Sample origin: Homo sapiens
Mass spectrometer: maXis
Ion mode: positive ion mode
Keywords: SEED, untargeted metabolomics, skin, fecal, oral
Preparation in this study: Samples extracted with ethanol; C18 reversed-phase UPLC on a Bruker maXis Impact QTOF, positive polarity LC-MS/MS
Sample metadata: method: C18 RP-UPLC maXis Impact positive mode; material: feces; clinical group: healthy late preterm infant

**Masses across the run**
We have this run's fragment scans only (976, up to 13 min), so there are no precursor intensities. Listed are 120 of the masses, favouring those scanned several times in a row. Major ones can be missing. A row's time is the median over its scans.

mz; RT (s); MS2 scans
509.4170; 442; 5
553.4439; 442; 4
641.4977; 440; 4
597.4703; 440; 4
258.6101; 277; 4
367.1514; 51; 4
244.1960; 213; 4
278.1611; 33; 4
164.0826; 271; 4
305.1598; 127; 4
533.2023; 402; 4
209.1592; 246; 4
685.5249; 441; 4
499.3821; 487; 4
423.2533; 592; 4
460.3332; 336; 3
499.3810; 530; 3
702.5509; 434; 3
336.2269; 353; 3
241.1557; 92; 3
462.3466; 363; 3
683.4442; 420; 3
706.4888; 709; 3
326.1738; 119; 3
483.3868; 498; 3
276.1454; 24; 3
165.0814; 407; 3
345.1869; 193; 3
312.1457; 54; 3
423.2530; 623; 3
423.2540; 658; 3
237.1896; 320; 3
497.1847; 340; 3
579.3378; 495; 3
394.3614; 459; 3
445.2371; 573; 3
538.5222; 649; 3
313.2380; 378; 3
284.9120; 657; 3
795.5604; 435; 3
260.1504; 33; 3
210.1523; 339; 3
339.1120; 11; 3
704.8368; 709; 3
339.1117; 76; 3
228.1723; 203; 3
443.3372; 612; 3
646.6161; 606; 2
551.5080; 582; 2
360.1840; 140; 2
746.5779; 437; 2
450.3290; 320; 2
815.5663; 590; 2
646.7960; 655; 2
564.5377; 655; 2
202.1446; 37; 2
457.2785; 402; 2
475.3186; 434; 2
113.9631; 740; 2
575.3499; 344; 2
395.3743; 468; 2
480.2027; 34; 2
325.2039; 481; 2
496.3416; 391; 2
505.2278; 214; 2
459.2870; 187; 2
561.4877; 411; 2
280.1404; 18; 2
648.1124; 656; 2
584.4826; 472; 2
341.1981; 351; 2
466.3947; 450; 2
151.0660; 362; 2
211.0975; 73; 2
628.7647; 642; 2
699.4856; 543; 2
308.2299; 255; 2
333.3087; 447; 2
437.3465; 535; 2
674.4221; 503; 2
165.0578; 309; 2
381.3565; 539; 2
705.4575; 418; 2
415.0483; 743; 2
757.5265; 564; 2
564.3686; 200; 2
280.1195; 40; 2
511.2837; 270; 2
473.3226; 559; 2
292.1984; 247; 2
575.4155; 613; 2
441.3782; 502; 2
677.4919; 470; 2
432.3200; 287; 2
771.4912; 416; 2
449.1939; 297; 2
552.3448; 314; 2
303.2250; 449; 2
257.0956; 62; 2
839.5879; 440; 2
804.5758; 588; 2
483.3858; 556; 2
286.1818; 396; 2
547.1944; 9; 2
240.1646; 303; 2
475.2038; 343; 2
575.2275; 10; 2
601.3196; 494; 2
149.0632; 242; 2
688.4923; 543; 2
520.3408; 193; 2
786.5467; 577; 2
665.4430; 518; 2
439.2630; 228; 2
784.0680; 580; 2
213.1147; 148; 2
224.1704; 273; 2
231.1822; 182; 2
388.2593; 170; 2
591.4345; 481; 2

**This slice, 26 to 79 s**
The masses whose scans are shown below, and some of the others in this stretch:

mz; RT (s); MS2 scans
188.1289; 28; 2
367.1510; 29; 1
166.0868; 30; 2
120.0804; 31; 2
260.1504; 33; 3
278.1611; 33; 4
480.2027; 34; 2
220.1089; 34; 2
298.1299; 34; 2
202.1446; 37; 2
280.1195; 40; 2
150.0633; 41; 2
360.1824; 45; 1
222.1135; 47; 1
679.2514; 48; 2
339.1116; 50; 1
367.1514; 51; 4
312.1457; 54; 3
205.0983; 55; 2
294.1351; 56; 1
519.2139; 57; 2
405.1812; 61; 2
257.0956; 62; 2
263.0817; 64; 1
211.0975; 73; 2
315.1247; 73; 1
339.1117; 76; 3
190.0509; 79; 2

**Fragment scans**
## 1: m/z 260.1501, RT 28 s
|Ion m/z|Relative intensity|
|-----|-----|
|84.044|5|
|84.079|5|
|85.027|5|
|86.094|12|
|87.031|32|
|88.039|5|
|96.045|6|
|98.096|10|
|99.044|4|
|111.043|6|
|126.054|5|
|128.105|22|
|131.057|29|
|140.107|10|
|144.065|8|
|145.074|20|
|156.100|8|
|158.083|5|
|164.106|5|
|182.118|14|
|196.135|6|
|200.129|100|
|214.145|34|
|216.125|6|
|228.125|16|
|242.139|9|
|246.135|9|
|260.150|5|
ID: Best ion formula, uncertain: C12H22NO5+.
Assigned peaks:
84.044 C4H6NO+ (C8H16O4 lost)
88.039 C3H6NO2+ (C9H16O3 lost)
96.045 C5H6NO+ (C7H16O4 lost)
98.096 C6H12N+ (C6H10O5 lost)
99.044 C5H7O2+ (C7H15NO3 lost)
111.043 C6H7O2+ (C6H15NO3 lost)
140.107 C8H14NO+ (C4H8O4 lost)
144.065 C6H10NO3+ (C6H12O2 lost)
158.083 C7H12NO3+ (C5H10O2 lost)
164.106 C10H14NO+
182.118 C10H16NO2+ (C2H6O3 lost)
196.135 C11H18NO2+ (CH2O2 + H2O lost)
200.129 C10H18NO3+ (C2H4O2 lost)
214.145 C11H20NO3+ (CH2O2 lost)
216.125 C10H18NO4+ (C2H4O lost)
228.125 C11H18NO4+ (CH4O lost)
242.139 C12H20NO4+ (H2O lost)
246.135 C11H20NO5+ (CH2 lost)
260.150 C12H22NO5+ precursor

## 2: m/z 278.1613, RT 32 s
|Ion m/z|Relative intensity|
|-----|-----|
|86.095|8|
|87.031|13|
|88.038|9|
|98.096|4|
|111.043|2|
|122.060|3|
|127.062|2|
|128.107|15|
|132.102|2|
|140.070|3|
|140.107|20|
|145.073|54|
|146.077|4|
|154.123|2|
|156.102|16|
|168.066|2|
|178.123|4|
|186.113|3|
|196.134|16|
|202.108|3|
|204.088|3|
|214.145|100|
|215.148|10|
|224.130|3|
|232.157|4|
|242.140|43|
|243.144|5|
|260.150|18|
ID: Likely formula C12H23NO6 ([M+H]+, ion C12H24NO6+).
Assigned peaks:
128.107 C7H14NO+ (C5H10O5 lost)
140.107 C8H14NO+ (C4H10O5 lost)
156.102 C8H14NO2+ (C4H10O4 lost)
178.123 C11H16NO+
196.134 C11H18NO2+
214.145 C11H20NO3+ (CH2O2 + H2O lost)
242.140 C12H20NO4+ (2 H2O lost)
260.150 C12H22NO5+ (H2O lost)

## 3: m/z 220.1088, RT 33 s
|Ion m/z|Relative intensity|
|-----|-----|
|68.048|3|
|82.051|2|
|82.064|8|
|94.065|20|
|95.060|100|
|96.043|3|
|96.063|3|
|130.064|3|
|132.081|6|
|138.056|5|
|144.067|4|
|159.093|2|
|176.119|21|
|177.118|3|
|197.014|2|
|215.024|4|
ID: Likely formula C11H13N3O2 ([M+H]+, ion C11H14N3O2+).
Assigned peaks:
82.064 C5H8N+ (C6H6N2O2 lost)
94.065 C6H8N+ (C5H6N2O2 lost)
95.060 C5H7N2+ (C6H7NO2 lost)
132.081 C9H10N+ (C2H4N2O2 lost)
138.056 C7H8NO2+ (C4H6N2 lost)
176.119 C10H14N3+ (CO2 lost)

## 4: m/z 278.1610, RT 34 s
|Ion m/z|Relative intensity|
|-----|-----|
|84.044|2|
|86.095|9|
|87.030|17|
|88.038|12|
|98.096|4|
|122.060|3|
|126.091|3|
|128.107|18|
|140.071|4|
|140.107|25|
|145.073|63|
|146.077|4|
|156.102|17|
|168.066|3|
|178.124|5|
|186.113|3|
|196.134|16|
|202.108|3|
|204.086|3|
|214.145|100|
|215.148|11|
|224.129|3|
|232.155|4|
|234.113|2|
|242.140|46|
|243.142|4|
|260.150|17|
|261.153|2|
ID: Likely formula C12H23NO6 ([M+H]+, ion C12H24NO6+).
Assigned peaks:
86.095 C5H12N+ (C7H12O6 lost)
98.096 C6H12N+ (C6H12O6 lost)
128.107 C7H14NO+ (C5H10O5 lost)
140.107 C8H14NO+ (C4H10O5 lost)
156.102 C8H14NO2+ (C4H10O4 lost)
178.124 C11H16NO+
196.134 C11H18NO2+
214.145 C11H20NO3+ (CH2O2 + H2O lost)
242.140 C12H20NO4+ (2 H2O lost)
260.150 C12H22NO5+ (H2O lost)

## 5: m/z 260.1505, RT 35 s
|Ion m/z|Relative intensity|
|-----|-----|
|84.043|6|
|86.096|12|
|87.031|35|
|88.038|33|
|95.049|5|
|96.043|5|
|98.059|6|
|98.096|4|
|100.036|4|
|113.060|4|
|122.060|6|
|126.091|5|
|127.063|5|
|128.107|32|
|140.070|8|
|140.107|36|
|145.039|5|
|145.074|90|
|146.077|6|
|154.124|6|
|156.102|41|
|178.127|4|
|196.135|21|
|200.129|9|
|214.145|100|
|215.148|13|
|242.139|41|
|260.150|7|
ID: Appears at about the same time as scan 2, and together they fit one molecule, C12H23NO6, as [M+H]+ there and [M+H-H2O]+ here. That would make the ion C12H22NO5+.
Assigned peaks:
86.096 C5H12N+ (C7H10O5 lost)
95.049 C6H7O+ (C6H15NO4 lost)
96.043 C5H6NO+ (C7H16O4 lost)
98.059 C5H8NO+ (C7H14O4 lost)
98.096 C6H12N+ (C6H10O5 lost)
113.060 C6H9O2+ (C6H13NO3 lost)
122.060 C7H8NO+
126.091 C7H12NO+ (C5H10O4 lost)
128.107 C7H14NO+ (C5H8O4 lost)
140.070 C7H10NO2+ (C5H12O3 lost)
140.107 C8H14NO+ (C4H8O4 lost)
154.124 C9H16NO+ (C3H6O4 lost)
156.102 C8H14NO2+ (C4H8O3 lost)
196.135 C11H18NO2+ (CH2O2 + H2O lost)
200.129 C10H18NO3+ (C2H4O2 lost)
214.145 C11H20NO3+ (CH2O2 lost)
242.139 C12H20NO4+ (H2O lost)
260.150 C12H22NO5+ precursor

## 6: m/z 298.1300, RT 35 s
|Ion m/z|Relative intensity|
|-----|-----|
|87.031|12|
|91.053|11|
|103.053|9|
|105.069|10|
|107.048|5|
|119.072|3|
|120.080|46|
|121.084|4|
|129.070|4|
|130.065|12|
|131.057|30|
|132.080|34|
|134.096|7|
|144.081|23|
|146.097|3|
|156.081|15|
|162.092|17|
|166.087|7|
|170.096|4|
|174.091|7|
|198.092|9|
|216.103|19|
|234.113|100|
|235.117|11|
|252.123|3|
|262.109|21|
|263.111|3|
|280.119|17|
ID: Likely formula C14H19NO6 ([M+H]+, ion C14H20NO6+).
Candidates for C14H19NO6 [M+H]+, with the chance of each:
O=C(O)C(Cc1ccccc1)NCC1(O)OCC(O)C1O, p=28%
O=CC(NC(Cc1ccccc1)C(=O)O)C(O)C(O)CO (in silico), p=5%
O=C(O)C(Cc1ccccc1)N=CC(O)C(O)C(O)CO (in silico), p=3%
none of these, p=64%
Assigned peaks:
91.053 C7H7+
103.053 C8H7+ (C6H13NO6 lost)
105.069 C8H9+ (C6H11NO6 lost)
107.048 C7H7O+ (C7H13NO5 lost)
120.080 C8H10N+ (C6H10O6 lost)
129.070 C10H9+ (C4H11NO6 lost)
130.065 C9H8N+ (C5H12O6 lost)
132.080 C9H10N+ (C5H10O6 lost)
134.096 C9H12N+ (C5H8O6 lost)
144.081 C10H10N+ (C4H10O6 lost)
156.081 C11H10N+
162.092 C10H12NO+ (C4H8O5 lost)
166.087 C9H12NO2+ (C5H8O4 lost)
170.096 C12H12N+
174.091 C11H12NO+ (C3H8O5 lost)
198.092 C13H12NO+
216.103 C13H14NO2+
234.113 C13H16NO3+ (CH2O2 + H2O lost)
262.109 C14H16NO4+ (2 H2O lost)
280.119 C14H18NO5+ (H2O lost)

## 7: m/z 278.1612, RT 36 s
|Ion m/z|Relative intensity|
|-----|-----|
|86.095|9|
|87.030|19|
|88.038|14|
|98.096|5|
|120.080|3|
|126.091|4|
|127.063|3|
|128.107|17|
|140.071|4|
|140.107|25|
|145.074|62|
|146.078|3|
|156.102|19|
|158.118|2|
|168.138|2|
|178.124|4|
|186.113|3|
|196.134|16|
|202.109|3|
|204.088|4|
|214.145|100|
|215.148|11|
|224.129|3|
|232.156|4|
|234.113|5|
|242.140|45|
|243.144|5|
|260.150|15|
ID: Likely formula C12H23NO6 ([M+H]+, ion C12H24NO6+).
Assigned peaks:
98.096 C6H12N+ (C6H12O6 lost)
128.107 C7H14NO+ (C5H10O5 lost)
140.071 C7H10NO2+
140.107 C8H14NO+ (C4H10O5 lost)
156.102 C8H14NO2+ (C4H10O4 lost)
196.134 C11H18NO2+
214.145 C11H20NO3+ (CH2O2 + H2O lost)
232.156 C11H22NO4+ (CH2O2 lost)
242.140 C12H20NO4+ (2 H2O lost)
260.150 C12H22NO5+ (H2O lost)

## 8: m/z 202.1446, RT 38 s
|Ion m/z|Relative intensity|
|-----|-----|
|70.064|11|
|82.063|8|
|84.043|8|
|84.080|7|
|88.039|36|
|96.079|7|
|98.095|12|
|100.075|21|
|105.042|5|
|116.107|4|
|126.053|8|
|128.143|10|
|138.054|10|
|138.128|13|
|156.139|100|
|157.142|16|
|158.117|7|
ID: Likely formula C10H19NO3 ([M+H]+, ion C10H20NO3+).
Candidates for C10H19NO3 [M+H]+, with the chance of each:
CC(=O)C(C)NC(CC(C)C)C(=O)O (in silico), p=8%
CCC(C)C(NC(C)C(C)=O)C(=O)O (in silico), p=7%
none of these, p=85%
Assigned peaks:
70.064 C4H8N+ (C6H12O3 lost)
84.043 C4H6NO+ (C6H14O2 lost)
84.080 C5H10N+ (C5H10O3 lost)
88.039 C3H6NO2+ (C7H14O lost)
98.095 C6H12N+ (C4H8O3 lost)
100.075 C5H10NO+ (C5H10O2 lost)
116.107 C6H14NO+ (C4H6O2 lost)
128.143 C8H18N+ (C2H2O3 lost)
138.128 C9H16N+ (CH2O2 + H2O lost)
156.139 C9H18NO+ (CH2O2 lost)
158.117 C8H16NO2+ (C2H4O lost)

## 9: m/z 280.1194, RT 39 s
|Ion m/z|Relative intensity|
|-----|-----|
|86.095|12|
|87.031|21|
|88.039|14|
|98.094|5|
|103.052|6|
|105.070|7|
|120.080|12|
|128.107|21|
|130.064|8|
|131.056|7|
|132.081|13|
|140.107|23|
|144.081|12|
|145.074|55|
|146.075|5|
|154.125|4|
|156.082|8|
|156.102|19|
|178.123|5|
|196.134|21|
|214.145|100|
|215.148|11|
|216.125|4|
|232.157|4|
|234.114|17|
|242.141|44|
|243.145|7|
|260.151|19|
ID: Best ion formula, uncertain: C14H18NO5+.
Assigned peaks:
88.039 C3H6NO2+ (C11H12O3 lost)
105.070 C8H9+ (C6H9NO5 lost)
120.080 C8H10N+ (C6H8O5 lost)
128.107 C7H14NO+ (C7H4O4 lost)
130.064 C9H8N+ (C5H10O5 lost)
132.081 C9H10N+ (C5H8O5 lost)
140.107 C8H14NO+ (C6H4O4 lost)
144.081 C10H10N+ (C4H8O5 lost)
156.082 C11H10N+ (C3H8O5 lost)
156.102 C8H14NO2+ (C6H4O3 lost)
178.123 C11H16NO+ (C3H2O4 lost)
196.134 C11H18NO2+ (C3O3 lost)
234.114 C13H16NO3+ (CH2O2 lost)

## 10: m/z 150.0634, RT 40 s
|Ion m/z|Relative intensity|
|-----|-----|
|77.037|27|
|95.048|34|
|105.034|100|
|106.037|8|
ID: The ion is C9H9O2+. The selected precursor is its M+1 isotope peak.

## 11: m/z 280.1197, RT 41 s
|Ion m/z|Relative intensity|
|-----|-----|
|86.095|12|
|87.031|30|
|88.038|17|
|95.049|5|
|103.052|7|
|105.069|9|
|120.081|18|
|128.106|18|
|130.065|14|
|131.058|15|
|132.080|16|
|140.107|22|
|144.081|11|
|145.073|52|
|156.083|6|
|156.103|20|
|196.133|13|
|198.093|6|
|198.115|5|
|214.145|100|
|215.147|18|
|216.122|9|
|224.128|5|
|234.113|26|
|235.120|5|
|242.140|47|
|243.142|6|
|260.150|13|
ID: Best ion formula, uncertain: C14H18NO5+.
Assigned peaks:
95.049 C6H7O+ (C8H11NO4 lost)
105.069 C8H9+ (C6H9NO5 lost)
120.081 C8H10N+ (C6H8O5 lost)
130.065 C9H8N+ (C5H10O5 lost)
132.080 C9H10N+ (C5H8O5 lost)
140.107 C8H14NO+ (C6H4O4 lost)
144.081 C10H10N+ (C4H8O5 lost)
156.103 C8H14NO2+ (C6H4O3 lost)
196.133 C11H18NO2+ (C3O3 lost)
198.093 C13H12NO+
224.128 C12H18NO3+ (C2O2 lost)
234.113 C13H16NO3+ (CH2O2 lost)

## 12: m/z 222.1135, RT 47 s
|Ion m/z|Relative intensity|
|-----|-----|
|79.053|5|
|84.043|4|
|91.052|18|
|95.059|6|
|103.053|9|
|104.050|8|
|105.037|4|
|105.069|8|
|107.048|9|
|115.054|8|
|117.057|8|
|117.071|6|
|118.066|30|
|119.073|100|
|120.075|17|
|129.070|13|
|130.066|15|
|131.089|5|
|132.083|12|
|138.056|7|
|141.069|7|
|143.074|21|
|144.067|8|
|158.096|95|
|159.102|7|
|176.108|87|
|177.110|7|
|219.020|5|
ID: [M+H]+ of C12H15NO3; best candidate, uncertain: 2-(2-oxopropylamino)-3-phenylpropanoic acid, CC(=O)CNC(Cc1ccccc1)C(=O)O.
Candidates for C12H15NO3 [M+H]+, with the chance of each:
2-(2-oxopropylamino)-3-phenylpropanoic acid, CC(=O)CNC(Cc1ccccc1)C(=O)O, p=63%
none of these, p=37%
Assigned peaks:
103.053 C8H7+ (C4H9NO3 lost)
104.050 C7H6N+ (C5H10O3 lost)
115.054 C9H7+ (C3H9NO3 lost)
117.071 C9H9+ (C3H7NO3 lost)
118.066 C8H8N+ (C4H8O3 lost)
119.073 C8H9N+•
129.070 C10H9+ (C2H7NO3 lost)
130.066 C9H8N+ (C3H8O3 lost)
138.056 C7H8NO2+ (C5H8O lost)
141.069 C11H9+
143.074 C10H9N+•
158.096 C11H12N+ (CH2O2 + H2O lost)
176.108 C11H14NO+ (CH2O2 lost)

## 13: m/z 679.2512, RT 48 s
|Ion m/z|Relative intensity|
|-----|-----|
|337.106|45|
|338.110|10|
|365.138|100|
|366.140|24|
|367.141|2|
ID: Candidate ion formulas, none certain: C29H43O18+ 0.17. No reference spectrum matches.

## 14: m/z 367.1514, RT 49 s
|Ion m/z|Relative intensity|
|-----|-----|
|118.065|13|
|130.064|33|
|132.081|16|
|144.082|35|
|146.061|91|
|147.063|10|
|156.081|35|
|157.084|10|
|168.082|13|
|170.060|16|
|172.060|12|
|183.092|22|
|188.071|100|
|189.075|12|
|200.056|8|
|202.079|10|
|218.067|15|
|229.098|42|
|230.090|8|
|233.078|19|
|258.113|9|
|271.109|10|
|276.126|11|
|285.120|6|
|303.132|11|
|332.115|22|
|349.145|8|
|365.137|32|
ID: C17H22N2O7, [M+H]+: 1-beta-D-Glucopyranosyl-L-tryptophan or an isomer (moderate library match). c12ccccc1n(C1OC(CO)C(O)C(O)C1O)cc2CC(N)C(=O)O.
Assigned peaks:
118.065 C8H8N+
130.064 C9H8N+
132.081 C9H10N+
144.082 C10H10N+
146.061 C9H8NO+
156.081 C11H10N+
168.082 C12H10N+ (C5H13NO7 lost)
170.060 C11H8NO+ (C6H15NO6 lost)
172.060 C7H10NO4+ (C10H13NO3 lost)
183.092 C12H11N2+ (C5H12O7 lost)
188.071 C11H10NO2+ (C6H13NO5 lost)
218.067 C8H12NO6+ (C9H11NO lost)
229.098 C13H13N2O2+ (C4H10O5 lost)
258.113 C15H16NO3+ (C2H7NO4 lost)
303.132 C13H21NO7+•
332.115 C17H18NO6+ (H2O + NH3 lost)

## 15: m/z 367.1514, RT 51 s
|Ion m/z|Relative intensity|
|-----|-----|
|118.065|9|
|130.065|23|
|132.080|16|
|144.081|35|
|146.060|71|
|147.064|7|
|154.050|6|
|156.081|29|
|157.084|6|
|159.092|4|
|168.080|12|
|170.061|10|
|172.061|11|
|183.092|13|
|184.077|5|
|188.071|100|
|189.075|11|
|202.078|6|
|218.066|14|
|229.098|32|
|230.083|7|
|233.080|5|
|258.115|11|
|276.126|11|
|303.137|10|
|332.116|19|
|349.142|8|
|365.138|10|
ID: Putatively 1-beta-D-Glucopyranosyl-L-tryptophan (C17H22N2O7, [M+H]+): C1(O)C(O)C(CO)OC(n2cc(CC(N)C(=O)O)c3ccccc32)C1O.
Assigned peaks:
118.065 C8H8N+
130.065 C9H8N+ indolylmethyl (quinolinium)
132.080 C9H10N+
144.081 C10H10N+
146.060 C9H8NO+
154.050 C7H8NO3+
156.081 C11H10N+
159.092 C10H11N2+ tryptophan immonium
168.080 C12H10N+ (C5H13NO7 lost)
170.061 C11H8NO+ (C6H15NO6 lost)
172.061 C7H10NO4+ (C10H13NO3 lost)
183.092 C12H11N2+ (C5H12O7 lost)
184.077 C12H10NO+ (C5H13NO6 lost)
188.071 C11H10NO2+ (C6H13NO5 lost)
218.066 C8H12NO6+ (C9H11NO lost)
229.098 C13H13N2O2+ (C4H10O5 lost)
230.083 C13H12NO3+ (C4H11NO4 lost)
258.115 C15H16NO3+ (C2H7NO4 lost)
303.137 C16H19N2O4+ (CH2O2 + H2O lost)
332.116 C17H18NO6+ (H2O + NH3 lost)

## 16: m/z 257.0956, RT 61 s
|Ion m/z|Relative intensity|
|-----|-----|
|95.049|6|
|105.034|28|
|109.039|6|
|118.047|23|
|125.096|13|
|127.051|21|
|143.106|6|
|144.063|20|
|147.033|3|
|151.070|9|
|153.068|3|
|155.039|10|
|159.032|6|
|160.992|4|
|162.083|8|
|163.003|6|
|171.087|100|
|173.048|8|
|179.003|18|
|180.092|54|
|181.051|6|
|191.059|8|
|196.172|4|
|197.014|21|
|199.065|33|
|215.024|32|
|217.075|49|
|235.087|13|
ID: Reads as metal adduct ion.

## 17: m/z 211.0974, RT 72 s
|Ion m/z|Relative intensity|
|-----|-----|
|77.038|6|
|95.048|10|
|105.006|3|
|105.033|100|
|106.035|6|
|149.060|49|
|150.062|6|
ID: [M+H]+ of C11H14O4, probably 2-(2-Hydroxyethoxy)ethyl benzoate, O=C(OCCOCCO)c1ccccc1. Class: Benzene and substituted derivatives.
Candidates for C11H14O4 [M+H]+, with the chance of each:
2-(2-Hydroxyethoxy)ethyl benzoate, O=C(OCCOCCO)c1ccccc1, p=75%
none of these, p=25%
Assigned peaks:
77.038 C6H5+ phenyl
95.048 C6H7O+ (C5H8O3 lost)
105.033 C7H5O+ benzoyl
149.060 C9H9O2+ (piece *CCOC(=O)c1ccccc1)

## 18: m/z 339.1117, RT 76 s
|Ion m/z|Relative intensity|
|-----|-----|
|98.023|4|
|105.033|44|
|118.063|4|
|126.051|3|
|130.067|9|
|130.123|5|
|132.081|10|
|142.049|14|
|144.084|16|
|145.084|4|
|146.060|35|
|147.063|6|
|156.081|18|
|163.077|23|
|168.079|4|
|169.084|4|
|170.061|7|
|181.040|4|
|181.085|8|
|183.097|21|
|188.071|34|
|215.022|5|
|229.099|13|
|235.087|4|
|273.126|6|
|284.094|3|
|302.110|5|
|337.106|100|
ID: Neutral losses: C6H8O6 to 163.077. Small ions: 156.081 C11H10N+, 132.081 C9H10N+. Formula: undetermined. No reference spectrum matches.

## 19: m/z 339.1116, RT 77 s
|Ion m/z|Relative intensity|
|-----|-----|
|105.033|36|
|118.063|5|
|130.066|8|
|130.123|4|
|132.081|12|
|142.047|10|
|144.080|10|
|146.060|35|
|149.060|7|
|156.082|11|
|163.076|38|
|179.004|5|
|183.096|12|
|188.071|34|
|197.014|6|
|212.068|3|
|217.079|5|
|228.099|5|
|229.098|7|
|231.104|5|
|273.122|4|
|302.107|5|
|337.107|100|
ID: Neutral losses: C6H8O6 to 163.076. Small ions: 156.082 C11H10N+, 132.081 C9H10N+, 130.066 C9H8N+. Formula: undetermined. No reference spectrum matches.

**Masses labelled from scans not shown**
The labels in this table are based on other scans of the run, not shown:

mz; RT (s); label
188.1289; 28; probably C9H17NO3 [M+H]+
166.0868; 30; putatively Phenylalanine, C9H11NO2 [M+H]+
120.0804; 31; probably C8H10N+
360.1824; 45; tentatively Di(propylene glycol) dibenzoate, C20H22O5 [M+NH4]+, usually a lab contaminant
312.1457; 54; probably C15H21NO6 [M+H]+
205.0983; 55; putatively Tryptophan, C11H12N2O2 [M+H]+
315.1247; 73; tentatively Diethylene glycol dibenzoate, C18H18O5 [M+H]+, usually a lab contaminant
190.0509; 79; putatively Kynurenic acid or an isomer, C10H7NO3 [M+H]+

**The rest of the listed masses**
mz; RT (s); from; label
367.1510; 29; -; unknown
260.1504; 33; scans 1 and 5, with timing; probably [M+H-H2O]+ of the molecule that gives 278.1611 (C12H23NO6)
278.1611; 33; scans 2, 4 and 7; probably C12H23NO6 [M+H]+
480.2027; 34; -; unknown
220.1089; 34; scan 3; probably C11H13N3O2 [M+H]+
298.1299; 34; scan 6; probably C14H19NO6 [M+H]+
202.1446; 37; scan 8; probably C10H19NO3 [M+H]+
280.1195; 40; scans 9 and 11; tentatively C14H18NO5+
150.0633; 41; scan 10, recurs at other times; perhaps an isotope peak of C9H9O2+ (perhaps background, or a peak's tail)
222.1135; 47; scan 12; tentatively 2-(2-oxopropylamino)-3-phenylpropanoic acid, C12H15NO3 [M+H]+
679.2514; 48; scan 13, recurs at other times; unknown (perhaps background, or a peak's tail)
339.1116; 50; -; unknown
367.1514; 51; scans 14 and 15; putatively 1-beta-D-Glucopyranosyl-L-tryptophan, C17H22N2O7 [M+H]+
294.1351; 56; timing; probably [M+H-H2O]+ of the molecule that gives 312.1457 (C15H21NO6)
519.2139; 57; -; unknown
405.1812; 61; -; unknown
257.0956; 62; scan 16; probably a metal adduct ion
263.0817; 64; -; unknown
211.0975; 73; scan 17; likely 2-(2-Hydroxyethoxy)ethyl benzoate, C11H14O4 [M+H]+, usually a lab contaminant
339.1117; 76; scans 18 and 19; unknown

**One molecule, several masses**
- At 33 s, 2 masses probably come from one molecule, C12H23NO6: 278.1611 [M+H]+ and 260.1504 [M+H-H2O]+.
- At 54 s, 2 masses probably come from one molecule, C15H21NO6: 312.1457 [M+H]+ and 294.1351 [M+H-H2O]+.